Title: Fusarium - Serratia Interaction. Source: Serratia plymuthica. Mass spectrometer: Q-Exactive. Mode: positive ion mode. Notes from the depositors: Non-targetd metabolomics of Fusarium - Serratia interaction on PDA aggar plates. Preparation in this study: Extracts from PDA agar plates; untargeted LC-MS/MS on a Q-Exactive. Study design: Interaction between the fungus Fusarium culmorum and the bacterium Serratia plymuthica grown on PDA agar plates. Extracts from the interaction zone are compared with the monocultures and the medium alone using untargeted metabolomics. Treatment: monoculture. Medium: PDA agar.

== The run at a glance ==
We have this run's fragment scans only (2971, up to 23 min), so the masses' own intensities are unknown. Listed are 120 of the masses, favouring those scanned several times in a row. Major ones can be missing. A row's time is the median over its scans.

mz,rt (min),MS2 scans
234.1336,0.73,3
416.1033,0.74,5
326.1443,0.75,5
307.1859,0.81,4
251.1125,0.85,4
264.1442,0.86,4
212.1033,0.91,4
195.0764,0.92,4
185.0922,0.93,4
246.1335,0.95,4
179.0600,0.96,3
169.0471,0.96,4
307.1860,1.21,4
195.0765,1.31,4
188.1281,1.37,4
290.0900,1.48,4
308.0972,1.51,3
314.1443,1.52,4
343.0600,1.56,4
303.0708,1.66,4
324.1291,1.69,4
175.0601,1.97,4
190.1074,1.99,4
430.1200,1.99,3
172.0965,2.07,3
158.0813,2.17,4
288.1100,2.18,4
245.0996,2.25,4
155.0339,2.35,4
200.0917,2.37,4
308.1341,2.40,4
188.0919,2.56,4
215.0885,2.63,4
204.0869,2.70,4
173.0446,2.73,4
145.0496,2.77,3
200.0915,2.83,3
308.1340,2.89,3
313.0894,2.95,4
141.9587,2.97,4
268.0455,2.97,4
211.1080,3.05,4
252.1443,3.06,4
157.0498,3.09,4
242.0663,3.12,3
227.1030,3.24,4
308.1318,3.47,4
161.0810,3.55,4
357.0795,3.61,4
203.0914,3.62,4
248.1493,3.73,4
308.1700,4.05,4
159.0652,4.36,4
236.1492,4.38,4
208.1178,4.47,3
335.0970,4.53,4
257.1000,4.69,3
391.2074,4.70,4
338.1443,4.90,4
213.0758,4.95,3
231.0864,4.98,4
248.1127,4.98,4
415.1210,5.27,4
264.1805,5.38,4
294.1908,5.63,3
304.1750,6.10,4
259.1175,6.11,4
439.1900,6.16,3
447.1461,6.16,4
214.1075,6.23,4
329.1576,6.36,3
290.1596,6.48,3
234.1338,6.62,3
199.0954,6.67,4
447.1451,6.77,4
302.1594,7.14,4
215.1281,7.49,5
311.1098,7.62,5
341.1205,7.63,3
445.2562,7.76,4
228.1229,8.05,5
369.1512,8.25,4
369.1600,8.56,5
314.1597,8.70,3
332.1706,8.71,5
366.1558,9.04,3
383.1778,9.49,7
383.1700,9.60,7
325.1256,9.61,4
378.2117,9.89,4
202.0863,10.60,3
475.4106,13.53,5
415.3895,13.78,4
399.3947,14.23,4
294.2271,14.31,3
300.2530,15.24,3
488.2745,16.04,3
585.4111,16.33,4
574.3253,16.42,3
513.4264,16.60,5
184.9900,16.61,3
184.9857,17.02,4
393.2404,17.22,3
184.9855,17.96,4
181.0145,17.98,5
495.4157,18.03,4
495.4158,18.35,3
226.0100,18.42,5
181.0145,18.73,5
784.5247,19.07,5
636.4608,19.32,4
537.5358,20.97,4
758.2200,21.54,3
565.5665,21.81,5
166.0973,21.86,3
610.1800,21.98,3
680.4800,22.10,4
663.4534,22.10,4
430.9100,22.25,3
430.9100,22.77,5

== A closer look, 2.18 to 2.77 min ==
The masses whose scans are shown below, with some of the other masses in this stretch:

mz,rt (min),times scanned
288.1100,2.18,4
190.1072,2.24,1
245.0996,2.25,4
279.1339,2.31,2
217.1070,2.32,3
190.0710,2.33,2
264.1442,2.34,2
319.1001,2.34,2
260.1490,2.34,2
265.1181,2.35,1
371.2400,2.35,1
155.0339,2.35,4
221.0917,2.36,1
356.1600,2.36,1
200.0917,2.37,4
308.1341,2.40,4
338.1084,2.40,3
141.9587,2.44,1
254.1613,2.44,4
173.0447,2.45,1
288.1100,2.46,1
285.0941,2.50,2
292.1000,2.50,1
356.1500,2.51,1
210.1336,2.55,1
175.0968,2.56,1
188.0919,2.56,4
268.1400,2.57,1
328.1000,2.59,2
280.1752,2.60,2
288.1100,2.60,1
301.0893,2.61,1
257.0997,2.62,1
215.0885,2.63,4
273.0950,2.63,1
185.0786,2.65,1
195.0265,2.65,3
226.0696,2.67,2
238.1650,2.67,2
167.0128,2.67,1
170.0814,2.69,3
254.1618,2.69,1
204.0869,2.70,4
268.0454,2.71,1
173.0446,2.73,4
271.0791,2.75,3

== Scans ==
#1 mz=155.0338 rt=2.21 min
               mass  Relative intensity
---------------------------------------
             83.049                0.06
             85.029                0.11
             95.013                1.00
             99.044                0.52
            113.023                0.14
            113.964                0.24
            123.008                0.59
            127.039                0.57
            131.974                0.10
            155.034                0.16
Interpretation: Ion formula C7H7O4+; adduct and structure open.
Fragment ions:
- 155.034 = C7H7O4+ (precursor)
- 127.039 = C6H7O3+ (CO lost)
- 113.023 = C5H5O3+ (C2H2O lost)
- 99.044 = C5H7O2+ (C2O2 lost)
- 95.013 = C5H3O2+ (C2H4O2 lost)
- 85.029 = C4H5O2+ (C3H2O2 lost)
- 83.049 = C5H7O+ (C2O3 lost)

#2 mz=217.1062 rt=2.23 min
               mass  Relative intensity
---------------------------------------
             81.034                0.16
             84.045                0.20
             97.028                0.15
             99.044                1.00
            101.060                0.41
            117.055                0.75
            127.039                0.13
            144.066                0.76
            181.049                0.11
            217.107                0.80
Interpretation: Ion formula C10H17O5+; adduct and structure open.
Fragment ions:
- 217.107 = C10H17O5+ (precursor)
- 127.039 = C6H7O3+ (C4H10O2 lost)
- 117.055 = C5H9O3+
- 101.060 = C5H9O2+
- 99.044 = C5H7O2+
- 97.028 = C5H5O2+
- 81.034 = C5H5O+

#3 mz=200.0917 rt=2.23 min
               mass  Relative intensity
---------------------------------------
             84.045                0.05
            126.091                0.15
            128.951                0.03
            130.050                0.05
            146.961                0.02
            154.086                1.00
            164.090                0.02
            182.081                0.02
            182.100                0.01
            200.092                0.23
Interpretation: Ion formula C9H14NO4+; adduct and structure open. Class: Carboxylic acids and derivatives.
Fragment ions:
- 200.092 = C9H14NO4+ (precursor)
- 154.086 = C8H12NO2+ (CH2O2 lost)
- 130.050 = C5H8NO3+ (C4H6O lost)
- 126.091 = C7H12NO+ (C2H2O3 lost)
- 84.045 = C4H6NO+

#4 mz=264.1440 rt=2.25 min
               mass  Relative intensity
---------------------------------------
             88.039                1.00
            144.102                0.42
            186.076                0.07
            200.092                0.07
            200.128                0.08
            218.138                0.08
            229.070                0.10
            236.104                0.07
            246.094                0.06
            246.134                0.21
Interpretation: Likely formula C11H21NO6 ([M+H]+, ion C11H22NO6+).
Fragment ions:
- 246.134 = C11H20NO5+ (H2O lost)
- 218.138 = C10H20NO4+ (CH2O2 lost)
- 200.128 = C10H18NO3+ (CH2O2 + H2O lost)
- 200.092 = C9H14NO4+
- 186.076 = C8H12NO4+
- 144.102 = C7H14NO2+
- 88.039 = C3H6NO2+

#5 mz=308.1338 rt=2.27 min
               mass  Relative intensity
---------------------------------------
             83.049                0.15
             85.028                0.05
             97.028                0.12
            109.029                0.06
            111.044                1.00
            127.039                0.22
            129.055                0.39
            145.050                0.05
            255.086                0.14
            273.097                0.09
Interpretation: Level 3: related to the [M+NH4]+ ion of 2-Hydroxy-4-(2-hydroxyethyl)phenyl-beta-D-glucopyranoside, OCCc1ccc(OC2OC(CO)C(O)C(O)C2O)c(O)c1, with -C2H2 (-26.0157 Da). Likely C12H18O8, observed as [M+NH4]+. The link is tentative.
Fragment ions:
- 255.086 = C12H15O6+ (2 H2O + NH3 lost)
- 145.050 = C6H9O4+
- 129.055 = C6H9O3+
- 127.039 = C6H7O3+
- 111.044 = C6H7O2+
- 85.028 = C4H5O2+

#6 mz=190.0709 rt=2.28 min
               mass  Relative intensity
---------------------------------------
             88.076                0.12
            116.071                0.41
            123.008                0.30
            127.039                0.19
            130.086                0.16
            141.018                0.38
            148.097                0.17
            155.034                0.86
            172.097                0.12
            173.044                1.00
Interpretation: Ion formula C7H12NO5+; adduct and structure open.
Fragment ions:
- 173.044 = C7H9O5+ (NH3 lost)
- 155.034 = C7H7O4+ (H2O + NH3 lost)
- 141.018 = C6H5O4+
- 127.039 = C6H7O3+ (CH5NO2 lost)

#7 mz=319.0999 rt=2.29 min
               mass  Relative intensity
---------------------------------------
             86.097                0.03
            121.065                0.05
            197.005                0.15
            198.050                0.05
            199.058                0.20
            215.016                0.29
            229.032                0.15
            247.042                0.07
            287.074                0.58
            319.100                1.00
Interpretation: Likely formula C11H20O9 ([M+Na]+, ion C11H20NaO9+).
Fragment ions:
- 319.100 = C11H20NaO9+ (precursor)
- 287.074 = C10H16NaO8+ (CH4O lost)
- 247.042 = C7H12NaO8+ (C4H8O lost)
- 229.032 = C7H10NaO7+ (C4H10O2 lost)
- 215.016 = C6H8NaO7+
- 199.058 = C7H12NaO5+
- 121.065 = C8H9O+

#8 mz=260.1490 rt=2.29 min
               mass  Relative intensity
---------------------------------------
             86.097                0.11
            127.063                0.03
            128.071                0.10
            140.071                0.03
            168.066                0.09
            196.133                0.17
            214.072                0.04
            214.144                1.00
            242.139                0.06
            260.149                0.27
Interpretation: Likely formula C12H21NO5 ([M+H]+, ion C12H22NO5+). Class: Carboxylic acids and derivatives.
Fragment ions:
- 260.149 = C12H22NO5+ (precursor)
- 242.139 = C12H20NO4+ (H2O lost)
- 214.144 = C11H20NO3+ (CH2O2 lost)
- 196.133 = C11H18NO2+ (CH2O2 + H2O lost)
- 128.071 = C6H10NO2+
- 86.097 = C5H12N+

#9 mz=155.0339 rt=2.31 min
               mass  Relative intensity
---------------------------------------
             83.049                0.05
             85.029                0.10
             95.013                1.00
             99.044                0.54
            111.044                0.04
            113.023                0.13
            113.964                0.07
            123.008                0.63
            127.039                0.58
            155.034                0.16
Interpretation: Ion formula C7H7O4+; adduct and structure open.
Fragment ions:
- 155.034 = C7H7O4+ (precursor)
- 127.039 = C6H7O3+ (CO lost)
- 113.023 = C5H5O3+ (C2H2O lost)
- 99.044 = C5H7O2+ (C2O2 lost)
- 95.013 = C5H3O2+ (C2H4O2 lost)
- 85.029 = C4H5O2+ (C3H2O2 lost)
- 83.049 = C5H7O+ (C2O3 lost)

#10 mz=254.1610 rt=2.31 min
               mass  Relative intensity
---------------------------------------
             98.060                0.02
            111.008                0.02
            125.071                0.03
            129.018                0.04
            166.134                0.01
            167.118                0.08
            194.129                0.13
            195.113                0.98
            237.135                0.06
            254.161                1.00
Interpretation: Ion formula C11H20N5O2+; adduct and structure open. Class: Carboxylic acids and derivatives.
Fragment ions:
- 254.161 = C11H20N5O2+ (precursor)
- 237.135 = C11H17N4O2+ (NH3 lost)
- 195.113 = C10H15N2O2+ (CH5N3 lost)
- 194.129 = C10H16N3O+ (CH4N2O lost)
- 167.118 = C9H15N2O+ (C2H5N3O lost)

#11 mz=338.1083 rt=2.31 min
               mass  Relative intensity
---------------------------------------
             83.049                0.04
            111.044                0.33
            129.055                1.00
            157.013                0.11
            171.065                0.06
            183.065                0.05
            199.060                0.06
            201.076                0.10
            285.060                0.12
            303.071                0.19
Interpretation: Ion formula C12H20NO10+; adduct and structure open.
Fragment ions:
- 303.071 = C12H15O9+ (H2O + NH3 lost)
- 285.060 = C12H13O8+ (2 H2O + NH3 lost)
- 201.076 = C9H13O5+
- 199.060 = C9H11O5+
- 183.065 = C9H11O4+
- 171.065 = C8H11O4+
- 157.013 = C6H5O5+
- 129.055 = C6H9O3+
- 111.044 = C6H7O2+
- 83.049 = C5H7O+

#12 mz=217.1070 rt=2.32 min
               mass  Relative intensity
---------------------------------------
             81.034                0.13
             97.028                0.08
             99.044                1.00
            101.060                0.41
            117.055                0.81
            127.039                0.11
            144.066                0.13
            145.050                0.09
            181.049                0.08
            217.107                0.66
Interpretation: Ion formula C10H17O5+; adduct and structure open.
Fragment ions:
- 217.107 = C10H17O5+ (precursor)
- 145.050 = C6H9O4+ (C4H8O lost)
- 127.039 = C6H7O3+ (C4H10O2 lost)
- 117.055 = C5H9O3+
- 101.060 = C5H9O2+
- 99.044 = C5H7O2+
- 97.028 = C5H5O2+
- 81.034 = C5H5O+

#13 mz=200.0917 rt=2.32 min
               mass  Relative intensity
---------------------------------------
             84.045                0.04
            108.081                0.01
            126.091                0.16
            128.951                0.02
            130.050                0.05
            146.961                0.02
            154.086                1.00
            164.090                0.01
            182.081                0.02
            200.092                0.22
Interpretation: Ion formula C9H14NO4+; adduct and structure open.
Fragment ions:
- 200.092 = C9H14NO4+ (precursor)
- 154.086 = C8H12NO2+ (CH2O2 lost)
- 130.050 = C5H8NO3+ (C4H6O lost)
- 126.091 = C7H12NO+ (C2H2O3 lost)
- 84.045 = C4H6NO+

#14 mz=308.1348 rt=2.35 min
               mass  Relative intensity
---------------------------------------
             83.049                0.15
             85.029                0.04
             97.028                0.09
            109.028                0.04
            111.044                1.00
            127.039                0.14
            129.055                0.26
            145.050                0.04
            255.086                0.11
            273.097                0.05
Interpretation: Likely formula C12H18O8 ([M+NH4]+, ion C12H22NO8+). Class: Organooxygen compounds.
Fragment ions:
- 273.097 = C12H17O7+ (H2O + NH3 lost)
- 255.086 = C12H15O6+ (2 H2O + NH3 lost)
- 129.055 = C6H9O3+
- 127.039 = C6H7O3+
- 111.044 = C6H7O2+
- 109.028 = C6H5O2+
- 97.028 = C5H5O2+
- 85.029 = C4H5O2+
- 83.049 = C5H7O+
Ranked candidates for C12H18O8 [M+NH4]+:
- OCc1ccc(COC2OC(CO)C(O)C(O)C2O)o1 (8%)
- OCc1occc1COC1OC(CO)C(O)C(O)C1O (4%)
- none of these (88%)

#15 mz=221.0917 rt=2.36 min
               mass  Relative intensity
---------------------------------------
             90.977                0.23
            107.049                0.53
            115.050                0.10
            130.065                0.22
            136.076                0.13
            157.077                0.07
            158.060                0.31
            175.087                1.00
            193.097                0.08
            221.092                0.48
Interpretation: Ion C11H13N2O3+; neutral C11H12N2O3, RDBE 7; structure open.
Fragment ions:
- 221.092 = C11H13N2O3+ (precursor)
- 193.097 = C10H13N2O2+ (CO lost)
- 175.087 = C10H11N2O+ (CH2O2 lost)
- 158.060 = C10H8NO+ (CH5NO2 lost)
- 157.077 = C10H9N2+ (CH2O2 + H2O lost)
- 136.076 = C8H10NO+ (C3H3NO2 lost)
- 130.065 = C9H8N+ (C2H5NO3 lost)
- 115.050 = C4H7N2O2+
- 107.049 = C7H7O+

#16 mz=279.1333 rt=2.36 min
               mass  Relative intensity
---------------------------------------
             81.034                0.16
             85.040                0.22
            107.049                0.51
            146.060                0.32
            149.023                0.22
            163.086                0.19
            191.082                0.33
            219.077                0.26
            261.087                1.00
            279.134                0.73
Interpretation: Low-mass fragments fit 107.049 C7H7O+, 85.040 C3H5N2O+, 81.034 C5H5O+. No formula scored well. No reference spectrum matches.

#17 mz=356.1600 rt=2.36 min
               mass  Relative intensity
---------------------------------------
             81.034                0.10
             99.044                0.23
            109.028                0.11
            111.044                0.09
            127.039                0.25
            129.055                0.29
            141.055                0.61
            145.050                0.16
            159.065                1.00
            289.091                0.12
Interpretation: Low-mass fragments fit 129.055 C6H9O3+, 127.039 C6H7O3+, 111.044 C6H7O2+, 81.034 C5H5O+. No formula scored well. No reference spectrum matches.

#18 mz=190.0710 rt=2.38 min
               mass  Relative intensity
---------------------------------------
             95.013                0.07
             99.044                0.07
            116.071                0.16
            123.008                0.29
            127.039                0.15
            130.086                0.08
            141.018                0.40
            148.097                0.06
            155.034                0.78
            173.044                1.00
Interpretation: Likely formula C7H8O5 ([M+NH4]+, ion C7H12NO5+).
Fragment ions:
- 173.044 = C7H9O5+ (NH3 lost)
- 155.034 = C7H7O4+ (H2O + NH3 lost)
- 141.018 = C6H5O4+
- 127.039 = C6H7O3+ (CH5NO2 lost)
- 99.044 = C5H7O2+ (C2H5NO3 lost)
- 95.013 = C5H3O2+

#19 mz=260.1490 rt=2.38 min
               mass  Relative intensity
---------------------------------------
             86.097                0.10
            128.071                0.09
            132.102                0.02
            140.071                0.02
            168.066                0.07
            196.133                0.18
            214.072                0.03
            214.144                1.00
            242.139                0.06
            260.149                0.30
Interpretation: Likely formula C12H21NO5 ([M+H]+, ion C12H22NO5+). Class: Carboxylic acids and derivatives.
Fragment ions:
- 260.149 = C12H22NO5+ (precursor)
- 242.139 = C12H20NO4+ (H2O lost)
- 214.144 = C11H20NO3+ (CH2O2 lost)
- 196.133 = C11H18NO2+ (CH2O2 + H2O lost)
- 128.071 = C6H10NO2+
- 86.097 = C5H12N+

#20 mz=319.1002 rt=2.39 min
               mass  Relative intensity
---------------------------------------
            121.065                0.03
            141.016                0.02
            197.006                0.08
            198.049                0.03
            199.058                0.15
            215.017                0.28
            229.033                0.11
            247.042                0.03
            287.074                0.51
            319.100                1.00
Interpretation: Likely formula C11H20O9 ([M+Na]+, ion C11H20NaO9+).
Fragment ions:
- 319.100 = C11H20NaO9+ (precursor)
- 287.074 = C10H16NaO8+ (CH4O lost)
- 247.042 = C7H12NaO8+ (C4H8O lost)
- 229.033 = C7H10NaO7+ (C4H10O2 lost)
- 215.017 = C6H8NaO7+
- 199.058 = C7H12NaO5+
- 141.016 = C4H6NaO4+
- 121.065 = C8H9O+

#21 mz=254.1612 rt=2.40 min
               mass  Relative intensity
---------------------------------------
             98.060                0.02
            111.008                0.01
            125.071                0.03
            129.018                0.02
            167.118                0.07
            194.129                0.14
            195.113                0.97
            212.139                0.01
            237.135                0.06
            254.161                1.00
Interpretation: Ion formula C11H20N5O2+; adduct and structure open. Class: Carboxylic acids and derivatives.
Fragment ions:
- 254.161 = C11H20N5O2+ (precursor)
- 237.135 = C11H17N4O2+ (NH3 lost)
- 195.113 = C10H15N2O2+ (CH5N3 lost)
- 194.129 = C10H16N3O+ (CH4N2O lost)
- 167.118 = C9H15N2O+ (C2H5N3O lost)

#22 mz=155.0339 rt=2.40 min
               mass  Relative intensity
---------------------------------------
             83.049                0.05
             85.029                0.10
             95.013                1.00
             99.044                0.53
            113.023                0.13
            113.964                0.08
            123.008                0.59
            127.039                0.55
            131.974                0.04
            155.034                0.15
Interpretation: Appears at about the same time as scan 18, and the two masses fit one molecule, C7H8O5, as [M+NH4]+ there and [M+H-H2O]+ here. So this ion is probably C7H7O4+.
Fragment ions:
- 155.034 = C7H7O4+ (precursor)
- 127.039 = C6H7O3+ (CO lost)
- 113.023 = C5H5O3+ (C2H2O lost)
- 99.044 = C5H7O2+ (C2O2 lost)
- 95.013 = C5H3O2+ (C2H4O2 lost)
- 85.029 = C4H5O2+ (C3H2O2 lost)
- 83.049 = C5H7O+ (C2O3 lost)

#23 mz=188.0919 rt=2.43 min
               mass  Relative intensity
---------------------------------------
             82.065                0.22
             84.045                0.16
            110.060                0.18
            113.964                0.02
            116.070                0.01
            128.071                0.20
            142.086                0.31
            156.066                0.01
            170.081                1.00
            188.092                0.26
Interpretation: Likely formula C8H13NO4 ([M+H]+, ion C8H14NO4+).
Fragment ions:
- 188.092 = C8H14NO4+ (precursor)
- 170.081 = C8H12NO3+ (H2O lost)
- 142.086 = C7H12NO2+ (CH2O2 lost)
- 128.071 = C6H10NO2+ (C2H4O2 lost)
- 110.060 = C6H8NO+ (C2H6O3 lost)
- 84.045 = C4H6NO+
- 82.065 = C5H8N+

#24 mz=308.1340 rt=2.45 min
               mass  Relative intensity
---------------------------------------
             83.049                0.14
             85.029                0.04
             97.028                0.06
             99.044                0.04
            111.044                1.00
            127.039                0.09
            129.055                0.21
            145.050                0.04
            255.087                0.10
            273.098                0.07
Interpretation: Ion formula C12H22NO8+; adduct and structure open.
Fragment ions:
- 273.098 = C12H17O7+ (H2O + NH3 lost)
- 255.087 = C12H15O6+ (2 H2O + NH3 lost)
- 145.050 = C6H9O4+
- 129.055 = C6H9O3+
- 127.039 = C6H7O3+
- 111.044 = C6H7O2+
- 97.028 = C5H5O2+
- 83.049 = C5H7O+

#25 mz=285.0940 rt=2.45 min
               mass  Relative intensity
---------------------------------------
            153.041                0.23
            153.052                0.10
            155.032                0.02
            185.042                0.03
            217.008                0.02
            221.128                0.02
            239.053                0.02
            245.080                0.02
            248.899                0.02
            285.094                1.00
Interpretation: Ion formula probably C11H18NaO7+.

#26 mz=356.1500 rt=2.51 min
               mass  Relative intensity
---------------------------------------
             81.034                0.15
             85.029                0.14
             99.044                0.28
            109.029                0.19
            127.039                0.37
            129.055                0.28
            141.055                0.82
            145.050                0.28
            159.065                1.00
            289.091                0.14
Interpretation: Candidate ion formulas, none certain: C20H22NO5+, score 0.66. Top candidate: [M+H]+ of C20H21NO5. Assuming C20H22NO5+: fragments: 159.065 C7H11O4+, 145.050 C6H9O4+, 141.055 C7H9O3+, 129.055 C6H9O3+, 127.039 C6H7O3+, 109.029 C6H5O2+, 99.044 C5H7O2+, 85.029 C4H5O2+, 81.034 C5H5O+. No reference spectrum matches.

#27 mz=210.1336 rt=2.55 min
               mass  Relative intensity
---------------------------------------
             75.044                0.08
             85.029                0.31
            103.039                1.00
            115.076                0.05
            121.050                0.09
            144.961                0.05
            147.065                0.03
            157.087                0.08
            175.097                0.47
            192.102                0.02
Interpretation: Likely formula C8H16O5 ([M+NH4]+, ion C8H20NO5+).
Fragment ions:
- 175.097 = C8H15O4+ (H2O + NH3 lost)
- 157.087 = C8H13O3+ (2 H2O + NH3 lost)
- 121.050 = C4H9O4+ (C4H11NO lost)
- 115.076 = C6H11O2+
- 103.039 = C4H7O3+
- 85.029 = C4H5O2+
- 75.044 = C3H7O2+

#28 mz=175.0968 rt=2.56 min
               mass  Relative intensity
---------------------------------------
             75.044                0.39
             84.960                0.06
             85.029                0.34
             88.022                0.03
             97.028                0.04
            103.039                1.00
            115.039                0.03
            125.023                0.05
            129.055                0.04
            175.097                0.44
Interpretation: Elutes with scan 27, and the two masses fit one molecule, C8H16O5, as [M+NH4]+ there and [M+H-H2O]+ here. The ion is then C8H15O4+.
Fragment ions:
- 175.097 = C8H15O4+ (precursor)
- 103.039 = C4H7O3+ (C4H8O lost)
- 85.029 = C4H5O2+ (C4H10O2 lost)
- 75.044 = C3H7O2+

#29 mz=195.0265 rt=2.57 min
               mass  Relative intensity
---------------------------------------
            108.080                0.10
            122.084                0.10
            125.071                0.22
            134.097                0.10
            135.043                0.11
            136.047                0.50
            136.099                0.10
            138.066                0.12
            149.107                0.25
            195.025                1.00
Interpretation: Ion formula C7H8NaO5+; adduct and structure open. Another ion of the same compound would help confirm this.

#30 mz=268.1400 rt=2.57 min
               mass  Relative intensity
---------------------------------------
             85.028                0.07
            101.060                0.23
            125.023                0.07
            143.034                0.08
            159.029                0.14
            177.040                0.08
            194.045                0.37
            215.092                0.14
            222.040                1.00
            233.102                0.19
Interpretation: Ion formula probably C10H22NO7+. Another ion of the same compound would help confirm this. Some main peaks are unassigned, so the spectrum may be mixed.

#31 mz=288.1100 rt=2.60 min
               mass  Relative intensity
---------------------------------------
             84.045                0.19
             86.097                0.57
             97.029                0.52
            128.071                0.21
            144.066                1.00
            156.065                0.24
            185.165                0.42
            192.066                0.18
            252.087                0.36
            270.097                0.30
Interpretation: Ion formula C12H18NO7+; adduct and structure open.
Fragment ions:
- 270.097 = C12H16NO6+ (H2O lost)
- 252.087 = C12H14NO5+ (2 H2O lost)
- 192.066 = C10H10NO3+
- 156.065 = C7H10NO3+
- 144.066 = C6H10NO3+
- 128.071 = C6H10NO2+
- 97.029 = C5H5O2+
- 86.097 = C5H12N+
- 84.045 = C4H6NO+

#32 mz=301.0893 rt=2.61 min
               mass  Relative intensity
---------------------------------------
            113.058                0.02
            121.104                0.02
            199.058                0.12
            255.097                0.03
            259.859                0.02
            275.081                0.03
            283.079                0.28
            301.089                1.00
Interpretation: Likely formula C11H18O8 ([M+Na]+, ion C11H18NaO8+).
Fragment ions:
- 301.089 = C11H18NaO8+ (precursor)
- 283.079 = C11H16NaO7+ (H2O lost)
- 199.058 = C7H12NaO5+
- 113.058 = C4H10NaO2+

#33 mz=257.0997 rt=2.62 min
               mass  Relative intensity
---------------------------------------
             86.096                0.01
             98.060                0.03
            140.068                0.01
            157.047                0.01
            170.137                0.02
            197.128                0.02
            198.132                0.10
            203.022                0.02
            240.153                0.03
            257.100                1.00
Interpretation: Ion formula C10H18NaO6+; adduct and structure open. Another ion of the same compound would help confirm this.

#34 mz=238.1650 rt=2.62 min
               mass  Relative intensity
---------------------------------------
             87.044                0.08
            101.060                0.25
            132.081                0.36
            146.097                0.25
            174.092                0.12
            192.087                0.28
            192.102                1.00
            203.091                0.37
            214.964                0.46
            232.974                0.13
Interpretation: No formula scored well. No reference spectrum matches.

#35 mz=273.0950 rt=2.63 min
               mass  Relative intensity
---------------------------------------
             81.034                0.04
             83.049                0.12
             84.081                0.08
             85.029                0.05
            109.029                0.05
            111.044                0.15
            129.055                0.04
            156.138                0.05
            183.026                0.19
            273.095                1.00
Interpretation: Low-mass fragments fit 129.055 C6H9O3+, 111.044 C6H7O2+, 109.029 C6H5O2+, 85.029 C4H5O2+, 84.081 C5H10N+, 83.049 C5H7O+, 81.034 C5H5O+. Often a marker: 84.081 (lysine or pipecolate immonium); isomers are possible. No formula scored well. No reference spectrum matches.

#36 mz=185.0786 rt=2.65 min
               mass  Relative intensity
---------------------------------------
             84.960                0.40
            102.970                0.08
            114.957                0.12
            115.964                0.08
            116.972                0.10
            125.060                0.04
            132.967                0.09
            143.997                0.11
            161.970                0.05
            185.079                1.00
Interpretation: Reads as inorganic or metal-containing ion.

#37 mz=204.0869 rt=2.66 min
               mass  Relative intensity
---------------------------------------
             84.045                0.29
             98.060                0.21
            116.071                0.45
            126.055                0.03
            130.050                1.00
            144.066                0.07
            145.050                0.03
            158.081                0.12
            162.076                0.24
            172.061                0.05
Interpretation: Likely formula C8H13NO5 ([M+H]+, ion C8H14NO5+). Class: Carboxylic acids and derivatives.
Fragment ions:
- 172.061 = C7H10NO4+ (CH4O lost)
- 162.076 = C6H12NO4+ (C2H2O lost)
- 158.081 = C7H12NO3+ (CH2O2 lost)
- 144.066 = C6H10NO3+ (C2H4O2 lost)
- 130.050 = C5H8NO3+ (C3H6O2 lost)
- 116.071 = C5H10NO2+ (C3H4O3 lost)
- 98.060 = C5H8NO+
- 84.045 = C4H6NO+

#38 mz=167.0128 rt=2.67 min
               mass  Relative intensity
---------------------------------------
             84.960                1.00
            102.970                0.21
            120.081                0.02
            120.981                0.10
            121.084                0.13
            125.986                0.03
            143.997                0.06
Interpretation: Reads as inorganic or metal-containing ion.

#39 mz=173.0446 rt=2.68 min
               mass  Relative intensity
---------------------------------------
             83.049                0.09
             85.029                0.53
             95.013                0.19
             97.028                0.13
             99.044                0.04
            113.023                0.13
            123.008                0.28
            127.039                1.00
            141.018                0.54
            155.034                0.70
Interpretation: Ion formula C7H9O5+; adduct and structure open.
Fragment ions:
- 155.034 = C7H7O4+ (H2O lost)
- 141.018 = C6H5O4+ (CH4O lost)
- 127.039 = C6H7O3+ (CH2O2 lost)
- 113.023 = C5H5O3+ (C2H4O2 lost)
- 99.044 = C5H7O2+ (C2H2O3 lost)
- 97.028 = C5H5O2+ (C2H4O3 lost)
- 95.013 = C5H3O2+ (C2H6O3 lost)
- 85.029 = C4H5O2+ (C3H4O3 lost)
- 83.049 = C5H7O+ (C2H2O4 lost)

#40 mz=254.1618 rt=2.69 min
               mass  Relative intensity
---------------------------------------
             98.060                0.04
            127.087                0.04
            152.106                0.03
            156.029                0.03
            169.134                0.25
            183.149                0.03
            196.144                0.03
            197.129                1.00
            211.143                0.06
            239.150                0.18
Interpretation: [M+H]+ of C11H19N5O2; a weak lead is Verpacamide A, NC(N)=NCCCC1NC(=O)C2CCCN2C1=O or something close to it. Class: Carboxylic acids and derivatives. This scan alone may not settle the call.
Fragment ions:
- 197.129 = C10H17N2O2+ (CH3N3 lost)
- 169.134 = C9H17N2O+ (C2H3N3O lost)

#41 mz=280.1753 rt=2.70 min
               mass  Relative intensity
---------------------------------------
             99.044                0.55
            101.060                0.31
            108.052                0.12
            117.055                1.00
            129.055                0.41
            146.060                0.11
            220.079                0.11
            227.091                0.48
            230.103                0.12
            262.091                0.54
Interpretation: Low-mass fragments fit 117.055 C5H9O3+, 101.060 C5H9O2+. No formula scored well. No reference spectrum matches.

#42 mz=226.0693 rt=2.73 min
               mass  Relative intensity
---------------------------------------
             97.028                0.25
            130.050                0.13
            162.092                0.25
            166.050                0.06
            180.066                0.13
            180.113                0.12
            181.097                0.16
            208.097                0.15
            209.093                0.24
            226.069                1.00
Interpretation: Elutes with scan 37, and together they fit one molecule, C8H13NO5, as [M+H]+ there and [M+Na]+ here. So this ion is probably C8H13NNaO5+.

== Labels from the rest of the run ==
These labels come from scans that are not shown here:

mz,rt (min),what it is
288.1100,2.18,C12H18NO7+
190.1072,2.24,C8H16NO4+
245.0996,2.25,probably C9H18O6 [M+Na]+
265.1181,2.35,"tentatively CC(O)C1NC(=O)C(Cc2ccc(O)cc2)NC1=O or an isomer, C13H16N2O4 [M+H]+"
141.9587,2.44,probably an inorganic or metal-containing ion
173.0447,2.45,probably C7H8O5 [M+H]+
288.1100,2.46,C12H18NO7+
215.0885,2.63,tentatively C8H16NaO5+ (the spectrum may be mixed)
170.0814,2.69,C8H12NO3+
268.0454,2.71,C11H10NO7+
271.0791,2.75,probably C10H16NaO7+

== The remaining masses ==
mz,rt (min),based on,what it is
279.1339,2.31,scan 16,no label
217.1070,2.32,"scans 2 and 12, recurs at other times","C10H17O5+ (perhaps background, or a peak's tail)"
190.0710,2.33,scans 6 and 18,probably C7H8O5 [M+NH4]+
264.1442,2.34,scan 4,probably C11H21NO6 [M+H]+
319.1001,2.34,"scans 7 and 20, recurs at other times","probably C11H20O9 [M+Na]+ (perhaps background, or a peak's tail)"
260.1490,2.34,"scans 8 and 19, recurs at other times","probably C12H21NO5 [M+H]+ (perhaps background, or a peak's tail)"
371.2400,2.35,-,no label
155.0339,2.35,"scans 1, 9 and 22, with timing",probably [M+H-H2O]+ of the molecule that gives 190.0710 (C7H8O5)
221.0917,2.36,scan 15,C11H13N2O3+
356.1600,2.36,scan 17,no label
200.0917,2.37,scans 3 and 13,C9H14NO4+
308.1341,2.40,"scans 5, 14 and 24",probably C12H18O8 [M+NH4]+
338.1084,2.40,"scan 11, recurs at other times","C12H20NO10+ (perhaps background, or a peak's tail)"
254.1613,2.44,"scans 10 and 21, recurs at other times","C11H20N5O2+ (perhaps background, or a peak's tail)"
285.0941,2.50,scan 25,tentatively C11H18NaO7+
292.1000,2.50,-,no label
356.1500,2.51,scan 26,no label
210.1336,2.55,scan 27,probably C8H16O5 [M+NH4]+
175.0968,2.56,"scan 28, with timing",probably [M+H-H2O]+ of the molecule that gives 210.1336 (C8H16O5)
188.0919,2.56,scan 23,probably C8H13NO4 [M+H]+
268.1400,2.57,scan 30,tentatively C10H22NO7+ (the spectrum may be mixed)
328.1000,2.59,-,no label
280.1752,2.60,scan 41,no label
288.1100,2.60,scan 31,C12H18NO7+
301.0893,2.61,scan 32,probably C11H18O8 [M+Na]+
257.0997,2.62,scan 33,probably C10H18NaO6+
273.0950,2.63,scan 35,no label
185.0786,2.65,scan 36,probably an inorganic or metal-containing ion
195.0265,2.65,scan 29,probably C7H8NaO5+
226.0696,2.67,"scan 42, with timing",probably [M+Na]+ of the molecule that gives 204.0869 (C8H13NO5)
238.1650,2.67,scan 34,no label
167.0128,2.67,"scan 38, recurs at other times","probably an inorganic or metal-containing ion (perhaps background, or a peak's tail)"
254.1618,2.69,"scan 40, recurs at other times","tentatively Verpacamide A or an isomer, C11H19N5O2 [M+H]+ (perhaps background, or a peak's tail)"
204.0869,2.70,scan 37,probably C8H13NO5 [M+H]+
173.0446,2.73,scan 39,C7H9O5+

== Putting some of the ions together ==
- At 2.33 min, 2 masses probably come from one molecule, C7H8O5: 190.0710 [M+NH4]+ and 155.0339 [M+H-H2O]+.
- At 2.55 min, 2 masses probably come from one molecule, C8H16O5: 210.1336 [M+NH4]+ and 175.0968 [M+H-H2O]+.
- At 2.70 min, 2 masses probably come from one molecule, C8H13NO5: 204.0869 [M+H]+ and 226.0696 [M+Na]+.